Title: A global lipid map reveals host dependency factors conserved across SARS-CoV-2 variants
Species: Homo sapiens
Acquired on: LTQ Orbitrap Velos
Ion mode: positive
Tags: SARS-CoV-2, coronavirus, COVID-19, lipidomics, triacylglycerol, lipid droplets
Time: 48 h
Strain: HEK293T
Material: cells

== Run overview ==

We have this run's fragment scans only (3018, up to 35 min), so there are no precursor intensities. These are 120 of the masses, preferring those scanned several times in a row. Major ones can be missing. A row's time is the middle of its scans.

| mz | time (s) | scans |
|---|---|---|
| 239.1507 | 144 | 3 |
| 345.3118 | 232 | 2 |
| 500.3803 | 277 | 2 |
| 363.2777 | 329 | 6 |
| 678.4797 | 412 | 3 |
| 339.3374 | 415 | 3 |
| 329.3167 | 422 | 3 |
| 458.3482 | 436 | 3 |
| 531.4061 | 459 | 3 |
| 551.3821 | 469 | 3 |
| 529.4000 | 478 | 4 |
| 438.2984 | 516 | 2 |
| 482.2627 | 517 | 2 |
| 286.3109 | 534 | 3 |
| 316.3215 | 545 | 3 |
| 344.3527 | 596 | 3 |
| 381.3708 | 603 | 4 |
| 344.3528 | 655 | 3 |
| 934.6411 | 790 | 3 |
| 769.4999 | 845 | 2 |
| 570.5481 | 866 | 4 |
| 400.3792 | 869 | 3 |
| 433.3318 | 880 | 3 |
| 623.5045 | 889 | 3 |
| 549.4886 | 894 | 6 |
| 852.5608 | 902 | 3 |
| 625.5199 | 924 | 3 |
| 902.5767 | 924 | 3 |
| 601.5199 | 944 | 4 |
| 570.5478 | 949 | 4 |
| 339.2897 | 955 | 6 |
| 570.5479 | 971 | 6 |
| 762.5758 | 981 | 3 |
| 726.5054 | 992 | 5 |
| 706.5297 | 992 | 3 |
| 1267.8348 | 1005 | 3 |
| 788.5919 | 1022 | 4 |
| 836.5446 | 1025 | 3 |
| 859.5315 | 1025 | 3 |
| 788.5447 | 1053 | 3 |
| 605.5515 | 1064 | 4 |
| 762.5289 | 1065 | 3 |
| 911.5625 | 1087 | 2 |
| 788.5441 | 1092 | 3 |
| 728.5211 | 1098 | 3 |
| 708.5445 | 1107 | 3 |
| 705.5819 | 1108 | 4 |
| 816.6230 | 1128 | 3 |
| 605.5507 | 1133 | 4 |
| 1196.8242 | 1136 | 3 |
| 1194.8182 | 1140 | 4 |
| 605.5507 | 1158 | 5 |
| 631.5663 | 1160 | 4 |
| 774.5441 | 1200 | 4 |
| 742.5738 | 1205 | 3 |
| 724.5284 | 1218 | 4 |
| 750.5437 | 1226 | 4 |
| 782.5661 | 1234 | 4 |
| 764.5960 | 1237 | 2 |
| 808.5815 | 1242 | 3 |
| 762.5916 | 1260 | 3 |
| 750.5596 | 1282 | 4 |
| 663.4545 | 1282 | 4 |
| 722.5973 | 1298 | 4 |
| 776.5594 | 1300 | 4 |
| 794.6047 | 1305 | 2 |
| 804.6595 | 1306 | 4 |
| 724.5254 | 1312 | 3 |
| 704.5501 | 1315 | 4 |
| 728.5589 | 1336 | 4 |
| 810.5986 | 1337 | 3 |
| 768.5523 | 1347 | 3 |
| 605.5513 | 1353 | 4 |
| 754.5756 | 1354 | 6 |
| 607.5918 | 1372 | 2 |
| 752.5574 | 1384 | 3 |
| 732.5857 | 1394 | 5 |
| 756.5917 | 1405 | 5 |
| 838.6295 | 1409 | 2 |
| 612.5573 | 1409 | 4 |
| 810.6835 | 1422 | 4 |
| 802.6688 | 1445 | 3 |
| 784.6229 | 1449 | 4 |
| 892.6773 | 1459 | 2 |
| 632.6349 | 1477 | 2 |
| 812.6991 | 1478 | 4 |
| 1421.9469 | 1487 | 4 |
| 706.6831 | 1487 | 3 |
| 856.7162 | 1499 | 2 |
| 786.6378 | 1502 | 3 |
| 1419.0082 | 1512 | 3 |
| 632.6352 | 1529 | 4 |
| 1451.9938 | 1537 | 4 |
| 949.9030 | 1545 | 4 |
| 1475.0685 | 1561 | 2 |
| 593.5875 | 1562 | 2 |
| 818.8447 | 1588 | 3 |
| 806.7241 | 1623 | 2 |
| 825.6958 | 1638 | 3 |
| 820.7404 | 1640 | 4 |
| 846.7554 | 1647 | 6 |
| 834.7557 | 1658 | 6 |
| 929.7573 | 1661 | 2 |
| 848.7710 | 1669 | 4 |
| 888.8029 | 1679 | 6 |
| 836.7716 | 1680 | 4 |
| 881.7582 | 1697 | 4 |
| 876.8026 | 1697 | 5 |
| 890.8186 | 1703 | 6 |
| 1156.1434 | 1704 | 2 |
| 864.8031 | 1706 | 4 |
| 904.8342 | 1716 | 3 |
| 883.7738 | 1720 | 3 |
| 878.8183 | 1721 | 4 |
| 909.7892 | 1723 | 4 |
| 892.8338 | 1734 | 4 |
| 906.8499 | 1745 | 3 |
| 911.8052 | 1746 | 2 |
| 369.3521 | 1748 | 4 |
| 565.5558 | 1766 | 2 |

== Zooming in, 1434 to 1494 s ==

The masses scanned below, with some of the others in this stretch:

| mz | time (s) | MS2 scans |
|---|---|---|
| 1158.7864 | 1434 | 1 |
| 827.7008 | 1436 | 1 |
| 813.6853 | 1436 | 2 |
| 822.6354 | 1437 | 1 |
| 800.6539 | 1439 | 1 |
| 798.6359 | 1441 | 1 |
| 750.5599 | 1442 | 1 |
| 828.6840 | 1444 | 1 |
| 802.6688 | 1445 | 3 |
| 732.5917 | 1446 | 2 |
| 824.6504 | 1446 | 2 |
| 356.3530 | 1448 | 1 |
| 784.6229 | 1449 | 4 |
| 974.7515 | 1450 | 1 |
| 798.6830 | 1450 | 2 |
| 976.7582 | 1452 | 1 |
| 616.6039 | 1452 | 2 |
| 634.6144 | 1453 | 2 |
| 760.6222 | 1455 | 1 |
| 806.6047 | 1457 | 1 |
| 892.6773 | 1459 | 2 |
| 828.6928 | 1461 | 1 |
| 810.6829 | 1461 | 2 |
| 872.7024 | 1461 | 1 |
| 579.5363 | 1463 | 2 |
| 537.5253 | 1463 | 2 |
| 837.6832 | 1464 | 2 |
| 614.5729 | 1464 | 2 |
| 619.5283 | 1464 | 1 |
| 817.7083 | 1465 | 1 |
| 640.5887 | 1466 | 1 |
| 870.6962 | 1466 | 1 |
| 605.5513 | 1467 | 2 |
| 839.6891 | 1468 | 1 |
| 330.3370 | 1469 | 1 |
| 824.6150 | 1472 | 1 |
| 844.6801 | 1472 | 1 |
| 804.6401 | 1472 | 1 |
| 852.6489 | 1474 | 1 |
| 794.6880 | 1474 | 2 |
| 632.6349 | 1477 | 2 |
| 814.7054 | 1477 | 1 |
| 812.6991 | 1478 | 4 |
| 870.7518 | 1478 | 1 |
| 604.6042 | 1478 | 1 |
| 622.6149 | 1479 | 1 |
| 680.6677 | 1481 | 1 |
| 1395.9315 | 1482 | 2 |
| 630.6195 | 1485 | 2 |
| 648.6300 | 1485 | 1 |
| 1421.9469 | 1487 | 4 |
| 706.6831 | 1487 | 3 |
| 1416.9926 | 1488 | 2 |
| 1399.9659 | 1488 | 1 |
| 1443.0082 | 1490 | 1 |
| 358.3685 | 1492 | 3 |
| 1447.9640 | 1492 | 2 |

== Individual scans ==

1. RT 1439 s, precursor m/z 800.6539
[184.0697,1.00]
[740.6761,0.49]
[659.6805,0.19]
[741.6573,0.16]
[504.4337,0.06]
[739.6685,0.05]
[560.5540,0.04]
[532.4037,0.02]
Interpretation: Ion formula probably C46H91NO7P+.

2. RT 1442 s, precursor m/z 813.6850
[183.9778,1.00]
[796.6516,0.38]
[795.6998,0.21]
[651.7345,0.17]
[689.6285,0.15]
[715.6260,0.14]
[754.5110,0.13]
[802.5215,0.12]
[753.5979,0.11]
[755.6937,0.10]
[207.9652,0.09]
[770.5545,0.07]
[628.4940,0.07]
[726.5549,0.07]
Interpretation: Ion formula probably C47H94N2O6P+. This scan alone may not settle the call.

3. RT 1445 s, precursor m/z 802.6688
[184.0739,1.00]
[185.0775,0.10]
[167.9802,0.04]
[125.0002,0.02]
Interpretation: Level 3: PC O-38:1 | C46H92NO7P | [M+H]+.
Peaks:
- 184.0739: C5H15NO4P+

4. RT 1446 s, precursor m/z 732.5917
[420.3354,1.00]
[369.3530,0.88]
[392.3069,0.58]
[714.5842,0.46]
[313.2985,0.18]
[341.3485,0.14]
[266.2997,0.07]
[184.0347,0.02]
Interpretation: Ion formula probably C41H83NO7P+.
Peaks:
- 369.3530: C27H45+

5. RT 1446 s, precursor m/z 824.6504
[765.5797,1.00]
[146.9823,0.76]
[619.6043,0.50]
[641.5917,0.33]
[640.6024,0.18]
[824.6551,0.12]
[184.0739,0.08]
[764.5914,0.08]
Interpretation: Appears at about the same time as scan 3, and the two masses fit one molecule, C46H92NO7P, as [M+H]+ there and [M+Na]+ here. That would make the ion C46H92NNaO7P+.
Peaks:
- 146.9823: C2H5NaO4P+
- 619.6043: C41H79O3+
- 765.5797: C43H83NaO7P+
- 824.6551: C46H92NNaO7P+ (precursor)

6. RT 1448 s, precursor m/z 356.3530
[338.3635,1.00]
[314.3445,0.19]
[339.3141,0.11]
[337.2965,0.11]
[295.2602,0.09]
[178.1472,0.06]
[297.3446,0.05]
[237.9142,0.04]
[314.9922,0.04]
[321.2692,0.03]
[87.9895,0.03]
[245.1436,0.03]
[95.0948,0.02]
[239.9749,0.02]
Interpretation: Ion formula probably C22H46NO2+. Much of the strong signal is not assigned to this ion.

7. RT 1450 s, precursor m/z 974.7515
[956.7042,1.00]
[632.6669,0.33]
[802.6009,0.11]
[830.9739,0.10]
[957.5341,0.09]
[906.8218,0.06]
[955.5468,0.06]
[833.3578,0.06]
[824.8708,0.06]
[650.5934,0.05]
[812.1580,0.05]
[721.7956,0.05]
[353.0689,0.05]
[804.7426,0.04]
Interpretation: Ion formula probably C54H104NO13+. This scan alone may not settle the call. Much of the strong signal is not assigned to this ion.

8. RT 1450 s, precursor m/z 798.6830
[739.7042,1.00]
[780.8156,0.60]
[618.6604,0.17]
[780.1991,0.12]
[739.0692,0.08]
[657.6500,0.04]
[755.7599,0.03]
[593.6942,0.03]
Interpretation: Ion formula probably C47H92NO8+. This scan alone may not settle the call. Much of the strong signal is not assigned to this ion.

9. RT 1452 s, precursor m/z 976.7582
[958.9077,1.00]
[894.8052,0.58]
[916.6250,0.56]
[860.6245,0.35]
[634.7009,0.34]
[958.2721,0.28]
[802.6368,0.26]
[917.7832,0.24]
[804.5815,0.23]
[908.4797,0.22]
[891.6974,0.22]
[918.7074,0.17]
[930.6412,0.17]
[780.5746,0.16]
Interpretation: Ion formula probably C54H104NO13+. What was isolated is the M+2 isotope of that ion.

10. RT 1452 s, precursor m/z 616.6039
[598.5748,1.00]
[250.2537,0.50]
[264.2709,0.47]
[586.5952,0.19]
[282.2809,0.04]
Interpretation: Ion formula probably C41H78NO2+.

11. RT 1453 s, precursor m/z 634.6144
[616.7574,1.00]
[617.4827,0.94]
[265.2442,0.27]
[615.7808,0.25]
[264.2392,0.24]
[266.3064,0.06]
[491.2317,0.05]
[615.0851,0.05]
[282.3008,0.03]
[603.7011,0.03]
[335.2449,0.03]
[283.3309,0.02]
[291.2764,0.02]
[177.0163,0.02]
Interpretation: Ion formula probably C41H80NO3+. This scan alone may not settle the call. Much of the strong signal is not assigned to this ion.

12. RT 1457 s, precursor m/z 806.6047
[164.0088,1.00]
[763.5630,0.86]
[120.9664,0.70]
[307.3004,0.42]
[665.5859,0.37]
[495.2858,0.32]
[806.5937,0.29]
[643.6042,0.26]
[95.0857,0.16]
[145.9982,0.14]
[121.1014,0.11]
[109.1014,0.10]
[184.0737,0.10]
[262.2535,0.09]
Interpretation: Ion formula probably C45H86NNaO7P+.
Peaks:
- 95.0857: C7H11+
- 109.1014: C8H13+
- 121.1014: C9H13+
- 145.9982: C2H6NNaO3P+
- 164.0088: C2H8NNaO4P+
- 262.2535: C18H32N+
- 307.3004: C21H39O+
- 495.2858: C25H45NaO6P+
- 643.6042: C43H79O3+
- 763.5630: C43H81NaO7P+

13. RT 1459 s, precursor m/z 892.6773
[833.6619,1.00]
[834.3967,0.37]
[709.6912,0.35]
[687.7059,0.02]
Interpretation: C50H96NNaO8P+; most likely C50H96NO8P as [M+Na]+. No structure assigned. This scan alone may not settle the call.

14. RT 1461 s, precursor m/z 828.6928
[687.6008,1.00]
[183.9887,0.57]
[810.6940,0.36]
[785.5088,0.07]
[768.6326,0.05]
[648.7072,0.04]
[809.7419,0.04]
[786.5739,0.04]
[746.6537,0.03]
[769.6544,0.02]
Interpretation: Likely the lipid HexCer 42:0;O4 (C48H95NO10, [M+H-H2O]+).

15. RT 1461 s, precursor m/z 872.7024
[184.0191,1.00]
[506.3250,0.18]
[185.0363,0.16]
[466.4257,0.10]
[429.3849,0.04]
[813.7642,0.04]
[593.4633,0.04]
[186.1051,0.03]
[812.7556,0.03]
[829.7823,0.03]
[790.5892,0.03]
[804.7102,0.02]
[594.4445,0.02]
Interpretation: Ion formula probably C50H97NO8P+. What was isolated is the M+2 isotope of that ion.

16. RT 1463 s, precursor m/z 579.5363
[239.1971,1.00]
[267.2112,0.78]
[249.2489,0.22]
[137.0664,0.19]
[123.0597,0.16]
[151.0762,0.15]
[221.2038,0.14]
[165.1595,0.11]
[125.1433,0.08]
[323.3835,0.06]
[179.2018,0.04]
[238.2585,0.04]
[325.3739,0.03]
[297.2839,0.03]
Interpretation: Composition C37H71O4+; not identified further. This scan alone may not settle the call.

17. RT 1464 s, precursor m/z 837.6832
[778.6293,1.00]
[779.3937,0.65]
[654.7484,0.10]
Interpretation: Composition C47H95N2NaO6P+; not identified further. This scan alone may not settle the call.

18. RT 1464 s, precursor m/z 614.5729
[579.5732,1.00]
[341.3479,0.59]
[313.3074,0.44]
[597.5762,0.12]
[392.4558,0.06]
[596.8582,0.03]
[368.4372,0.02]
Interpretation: Ion formula probably C37H76NO5+. This scan alone may not settle the call.

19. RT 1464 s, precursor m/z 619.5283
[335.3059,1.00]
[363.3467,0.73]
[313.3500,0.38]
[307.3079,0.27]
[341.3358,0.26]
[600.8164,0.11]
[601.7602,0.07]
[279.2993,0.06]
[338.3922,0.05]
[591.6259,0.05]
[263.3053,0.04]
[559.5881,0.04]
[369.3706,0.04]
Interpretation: Ion formula probably C37H72NaO5+. This ion alone may not settle the call.

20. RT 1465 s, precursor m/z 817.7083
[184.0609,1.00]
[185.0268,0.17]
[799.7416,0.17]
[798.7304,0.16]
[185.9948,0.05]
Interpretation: Ion formula probably C47H96N2O6P+. What was isolated is the M+2 isotope of that ion.

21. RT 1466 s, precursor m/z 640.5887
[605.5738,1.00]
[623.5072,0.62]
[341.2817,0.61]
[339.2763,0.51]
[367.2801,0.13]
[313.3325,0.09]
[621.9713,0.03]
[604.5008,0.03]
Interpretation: Ion formula probably C39H78NO5+.

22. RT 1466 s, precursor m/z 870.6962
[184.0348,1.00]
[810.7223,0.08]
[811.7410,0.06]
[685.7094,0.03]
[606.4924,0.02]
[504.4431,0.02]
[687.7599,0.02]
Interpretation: Ion formula probably C50H97NO8P+. This scan alone may not settle the call.

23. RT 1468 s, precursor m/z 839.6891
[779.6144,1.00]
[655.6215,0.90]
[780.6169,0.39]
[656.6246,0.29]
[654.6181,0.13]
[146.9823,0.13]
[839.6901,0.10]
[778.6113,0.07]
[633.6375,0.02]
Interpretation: Ion formula probably C47H95N2NaO6P+. What was isolated is the M+2 isotope of that ion.

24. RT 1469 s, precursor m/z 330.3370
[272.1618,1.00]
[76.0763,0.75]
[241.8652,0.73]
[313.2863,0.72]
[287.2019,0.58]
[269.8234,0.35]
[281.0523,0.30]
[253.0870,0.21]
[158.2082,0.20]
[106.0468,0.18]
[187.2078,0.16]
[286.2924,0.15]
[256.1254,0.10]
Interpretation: Ion formula probably C20H44NO2+. Much of the strong signal is not assigned to this ion.

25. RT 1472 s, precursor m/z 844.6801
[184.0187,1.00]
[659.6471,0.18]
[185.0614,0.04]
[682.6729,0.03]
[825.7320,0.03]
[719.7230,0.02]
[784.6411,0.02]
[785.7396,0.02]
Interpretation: Ion formula probably C48H95NO8P+. This scan alone may not settle the call. Much of the strong signal is not assigned to this ion.

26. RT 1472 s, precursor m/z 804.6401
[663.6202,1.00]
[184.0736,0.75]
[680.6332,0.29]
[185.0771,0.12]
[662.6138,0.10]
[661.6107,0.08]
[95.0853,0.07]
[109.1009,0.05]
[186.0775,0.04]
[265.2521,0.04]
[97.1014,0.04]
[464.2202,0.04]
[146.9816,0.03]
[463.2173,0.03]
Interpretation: Precursor loses C2H8NO4P to 663.6202. Small ions: 109.1009 C8H13+, 95.0853 C7H11+.

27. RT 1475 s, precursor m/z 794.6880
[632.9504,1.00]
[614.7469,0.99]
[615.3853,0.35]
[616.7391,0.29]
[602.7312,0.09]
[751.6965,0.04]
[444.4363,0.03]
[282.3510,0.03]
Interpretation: Composition C48H92NO7+; not identified further. This scan alone may not settle the call. Much of the strong signal is not assigned to this ion.

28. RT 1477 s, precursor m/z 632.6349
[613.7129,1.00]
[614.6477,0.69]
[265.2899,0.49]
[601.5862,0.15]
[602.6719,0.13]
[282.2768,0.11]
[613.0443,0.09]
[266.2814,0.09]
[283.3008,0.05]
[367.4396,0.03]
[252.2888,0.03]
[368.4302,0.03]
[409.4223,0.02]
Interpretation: Reads as inorganic or metal-containing ion.

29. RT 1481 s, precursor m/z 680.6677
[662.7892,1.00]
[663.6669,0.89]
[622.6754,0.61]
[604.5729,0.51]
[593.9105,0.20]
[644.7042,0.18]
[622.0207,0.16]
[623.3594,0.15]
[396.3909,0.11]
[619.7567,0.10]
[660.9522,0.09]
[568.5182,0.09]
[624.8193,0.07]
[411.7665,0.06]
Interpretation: Reads as inorganic or metal-containing ion.

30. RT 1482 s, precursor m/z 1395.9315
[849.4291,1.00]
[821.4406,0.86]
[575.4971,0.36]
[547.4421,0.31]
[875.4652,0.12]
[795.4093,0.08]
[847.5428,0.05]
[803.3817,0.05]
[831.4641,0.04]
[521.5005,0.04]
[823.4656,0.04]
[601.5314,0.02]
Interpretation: Ion formula probably C75H138NaO17P2+. This scan alone may not settle the call. Much of the strong signal is not assigned to this ion.

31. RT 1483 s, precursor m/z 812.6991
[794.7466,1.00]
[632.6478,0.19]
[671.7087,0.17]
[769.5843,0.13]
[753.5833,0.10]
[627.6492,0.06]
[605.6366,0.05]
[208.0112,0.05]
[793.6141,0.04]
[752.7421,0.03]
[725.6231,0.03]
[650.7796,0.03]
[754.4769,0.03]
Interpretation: Ion formula probably C48H94NO8+. This scan alone may not settle the call. Much of the strong signal is not assigned to this ion.

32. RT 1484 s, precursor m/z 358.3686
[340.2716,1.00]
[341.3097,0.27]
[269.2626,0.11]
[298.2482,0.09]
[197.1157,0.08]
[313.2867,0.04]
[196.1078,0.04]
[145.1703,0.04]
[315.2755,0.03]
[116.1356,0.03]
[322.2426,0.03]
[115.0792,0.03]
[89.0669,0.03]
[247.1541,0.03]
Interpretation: Ion formula probably C22H48NO2+. Much of the strong signal is not assigned to this ion.

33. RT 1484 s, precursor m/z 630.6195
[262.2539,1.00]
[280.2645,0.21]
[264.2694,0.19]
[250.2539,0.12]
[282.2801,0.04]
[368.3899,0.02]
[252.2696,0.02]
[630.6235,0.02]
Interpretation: A weak lead: Cer 42:2;O2, C42H81NO3, [M+H-H2O]+.
Peaks:
- 250.2539: C17H32N+
- 262.2539: C18H32N+
- 264.2694: C18H34N+
- 280.2645: C18H34NO+
- 282.2801: C18H36NO+
- 630.6235: C42H80NO2+ (precursor)

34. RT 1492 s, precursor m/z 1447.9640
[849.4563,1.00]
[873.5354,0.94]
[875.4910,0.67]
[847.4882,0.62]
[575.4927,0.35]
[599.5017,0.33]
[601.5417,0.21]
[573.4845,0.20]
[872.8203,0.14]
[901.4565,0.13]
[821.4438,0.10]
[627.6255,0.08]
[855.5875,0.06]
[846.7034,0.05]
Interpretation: Ion formula probably C79H142NaO17P2+. This ion alone may not settle the call. Much of the strong signal is not assigned to this ion.

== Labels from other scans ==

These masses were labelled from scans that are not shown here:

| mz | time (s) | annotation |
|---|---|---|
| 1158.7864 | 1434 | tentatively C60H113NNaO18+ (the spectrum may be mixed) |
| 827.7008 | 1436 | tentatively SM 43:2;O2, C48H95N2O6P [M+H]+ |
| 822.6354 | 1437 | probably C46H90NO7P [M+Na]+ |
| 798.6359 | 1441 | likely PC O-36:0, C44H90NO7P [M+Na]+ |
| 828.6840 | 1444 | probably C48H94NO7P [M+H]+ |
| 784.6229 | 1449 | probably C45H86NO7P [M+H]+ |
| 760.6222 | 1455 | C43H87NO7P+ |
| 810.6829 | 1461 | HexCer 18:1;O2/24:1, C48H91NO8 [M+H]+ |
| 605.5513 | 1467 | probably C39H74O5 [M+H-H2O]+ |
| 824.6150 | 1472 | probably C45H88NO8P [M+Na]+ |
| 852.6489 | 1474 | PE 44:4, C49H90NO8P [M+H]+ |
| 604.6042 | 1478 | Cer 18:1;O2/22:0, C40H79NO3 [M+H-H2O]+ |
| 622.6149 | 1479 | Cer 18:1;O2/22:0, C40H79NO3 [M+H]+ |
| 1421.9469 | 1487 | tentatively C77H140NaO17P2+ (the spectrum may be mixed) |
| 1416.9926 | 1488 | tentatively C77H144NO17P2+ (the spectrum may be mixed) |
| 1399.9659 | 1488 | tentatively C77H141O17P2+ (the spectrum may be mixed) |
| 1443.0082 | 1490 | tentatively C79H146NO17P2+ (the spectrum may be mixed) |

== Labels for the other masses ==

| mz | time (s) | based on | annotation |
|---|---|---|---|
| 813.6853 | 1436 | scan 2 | tentatively C47H94N2O6P+ |
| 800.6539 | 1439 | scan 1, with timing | probably [M+H]+ of the molecule that gives 822.6354 (C46H90NO7P) |
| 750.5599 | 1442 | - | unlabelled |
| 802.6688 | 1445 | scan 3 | PC O-38:1, C46H92NO7P [M+H]+ |
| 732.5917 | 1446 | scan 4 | tentatively C41H83NO7P+ |
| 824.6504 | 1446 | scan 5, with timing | probably [M+Na]+ of the molecule that gives 802.6688 (PC O-38:1) |
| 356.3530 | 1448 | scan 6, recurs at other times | tentatively C22H46NO2+ (the spectrum may be mixed) (perhaps background, or a peak's tail) |
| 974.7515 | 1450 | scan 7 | tentatively C54H104NO13+ (the spectrum may be mixed) |
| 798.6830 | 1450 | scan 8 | tentatively C47H92NO8+ (the spectrum may be mixed) |
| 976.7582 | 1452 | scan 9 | perhaps an isotope peak of C54H104NO13+ |
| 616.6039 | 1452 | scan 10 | tentatively C41H78NO2+ |
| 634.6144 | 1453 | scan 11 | tentatively C41H80NO3+ (the spectrum may be mixed) |
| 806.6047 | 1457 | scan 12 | tentatively C45H86NNaO7P+ |
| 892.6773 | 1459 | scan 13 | probably C50H96NO8P [M+Na]+ |
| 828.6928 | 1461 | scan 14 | likely HexCer 42:0;O4, C48H95NO10 [M+H-H2O]+ |
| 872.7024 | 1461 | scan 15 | perhaps an isotope peak of C50H97NO8P+ |
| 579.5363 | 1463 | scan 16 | probably C37H71O4+ |
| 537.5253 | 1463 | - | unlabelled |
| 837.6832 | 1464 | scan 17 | probably C47H95N2NaO6P+ |
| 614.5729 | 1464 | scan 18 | tentatively C37H76NO5+ |
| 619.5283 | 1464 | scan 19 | tentatively C37H72NaO5+ |
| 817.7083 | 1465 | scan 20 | perhaps an isotope peak of C47H96N2O6P+ |
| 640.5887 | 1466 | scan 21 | tentatively C39H78NO5+ |
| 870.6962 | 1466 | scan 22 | tentatively C50H97NO8P+ |
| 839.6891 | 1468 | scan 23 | perhaps an isotope peak of C47H95N2NaO6P+ |
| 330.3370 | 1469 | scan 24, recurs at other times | tentatively C20H44NO2+ (the spectrum may be mixed) (perhaps background, or a peak's tail) |
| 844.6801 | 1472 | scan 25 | tentatively C48H95NO8P+ (the spectrum may be mixed) |
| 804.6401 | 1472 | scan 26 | unlabelled |
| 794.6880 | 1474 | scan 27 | probably C48H92NO7+ (the spectrum may be mixed) |
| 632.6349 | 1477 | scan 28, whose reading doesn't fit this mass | unlabelled |
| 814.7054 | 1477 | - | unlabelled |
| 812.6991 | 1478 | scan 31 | tentatively C48H94NO8+ (the spectrum may be mixed) |
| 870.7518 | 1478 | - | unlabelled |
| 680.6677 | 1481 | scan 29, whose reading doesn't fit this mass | unlabelled |
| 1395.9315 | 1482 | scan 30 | tentatively C75H138NaO17P2+ (the spectrum may be mixed) |
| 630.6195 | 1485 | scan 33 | tentatively Cer 42:2;O2, C42H81NO3 [M+H-H2O]+ |
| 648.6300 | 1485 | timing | probably [M+H]+ of the molecule that gives 630.6195 (tentatively Cer 42:2;O2) |
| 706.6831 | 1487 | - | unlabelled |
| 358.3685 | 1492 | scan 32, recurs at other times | tentatively C22H48NO2+ (the spectrum may be mixed) (perhaps background, or a peak's tail) |
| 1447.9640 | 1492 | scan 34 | tentatively C79H142NaO17P2+ (the spectrum may be mixed) |

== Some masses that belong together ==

- At 1437 s, 2 masses probably come from one molecule, C46H90NO7P: 822.6354 [M+Na]+ and 800.6539 [M+H]+.
- At 1445 s, 2 masses probably come from one molecule, PC O-38:1 (C46H92NO7P): 802.6688 [M+H]+ and 824.6504 [M+Na]+.
- At 1485 s, 2 masses probably come from one molecule, tentatively Cer 42:2;O2 (C42H81NO3): 630.6195 [M+H-H2O]+ and 648.6300 [M+H]+.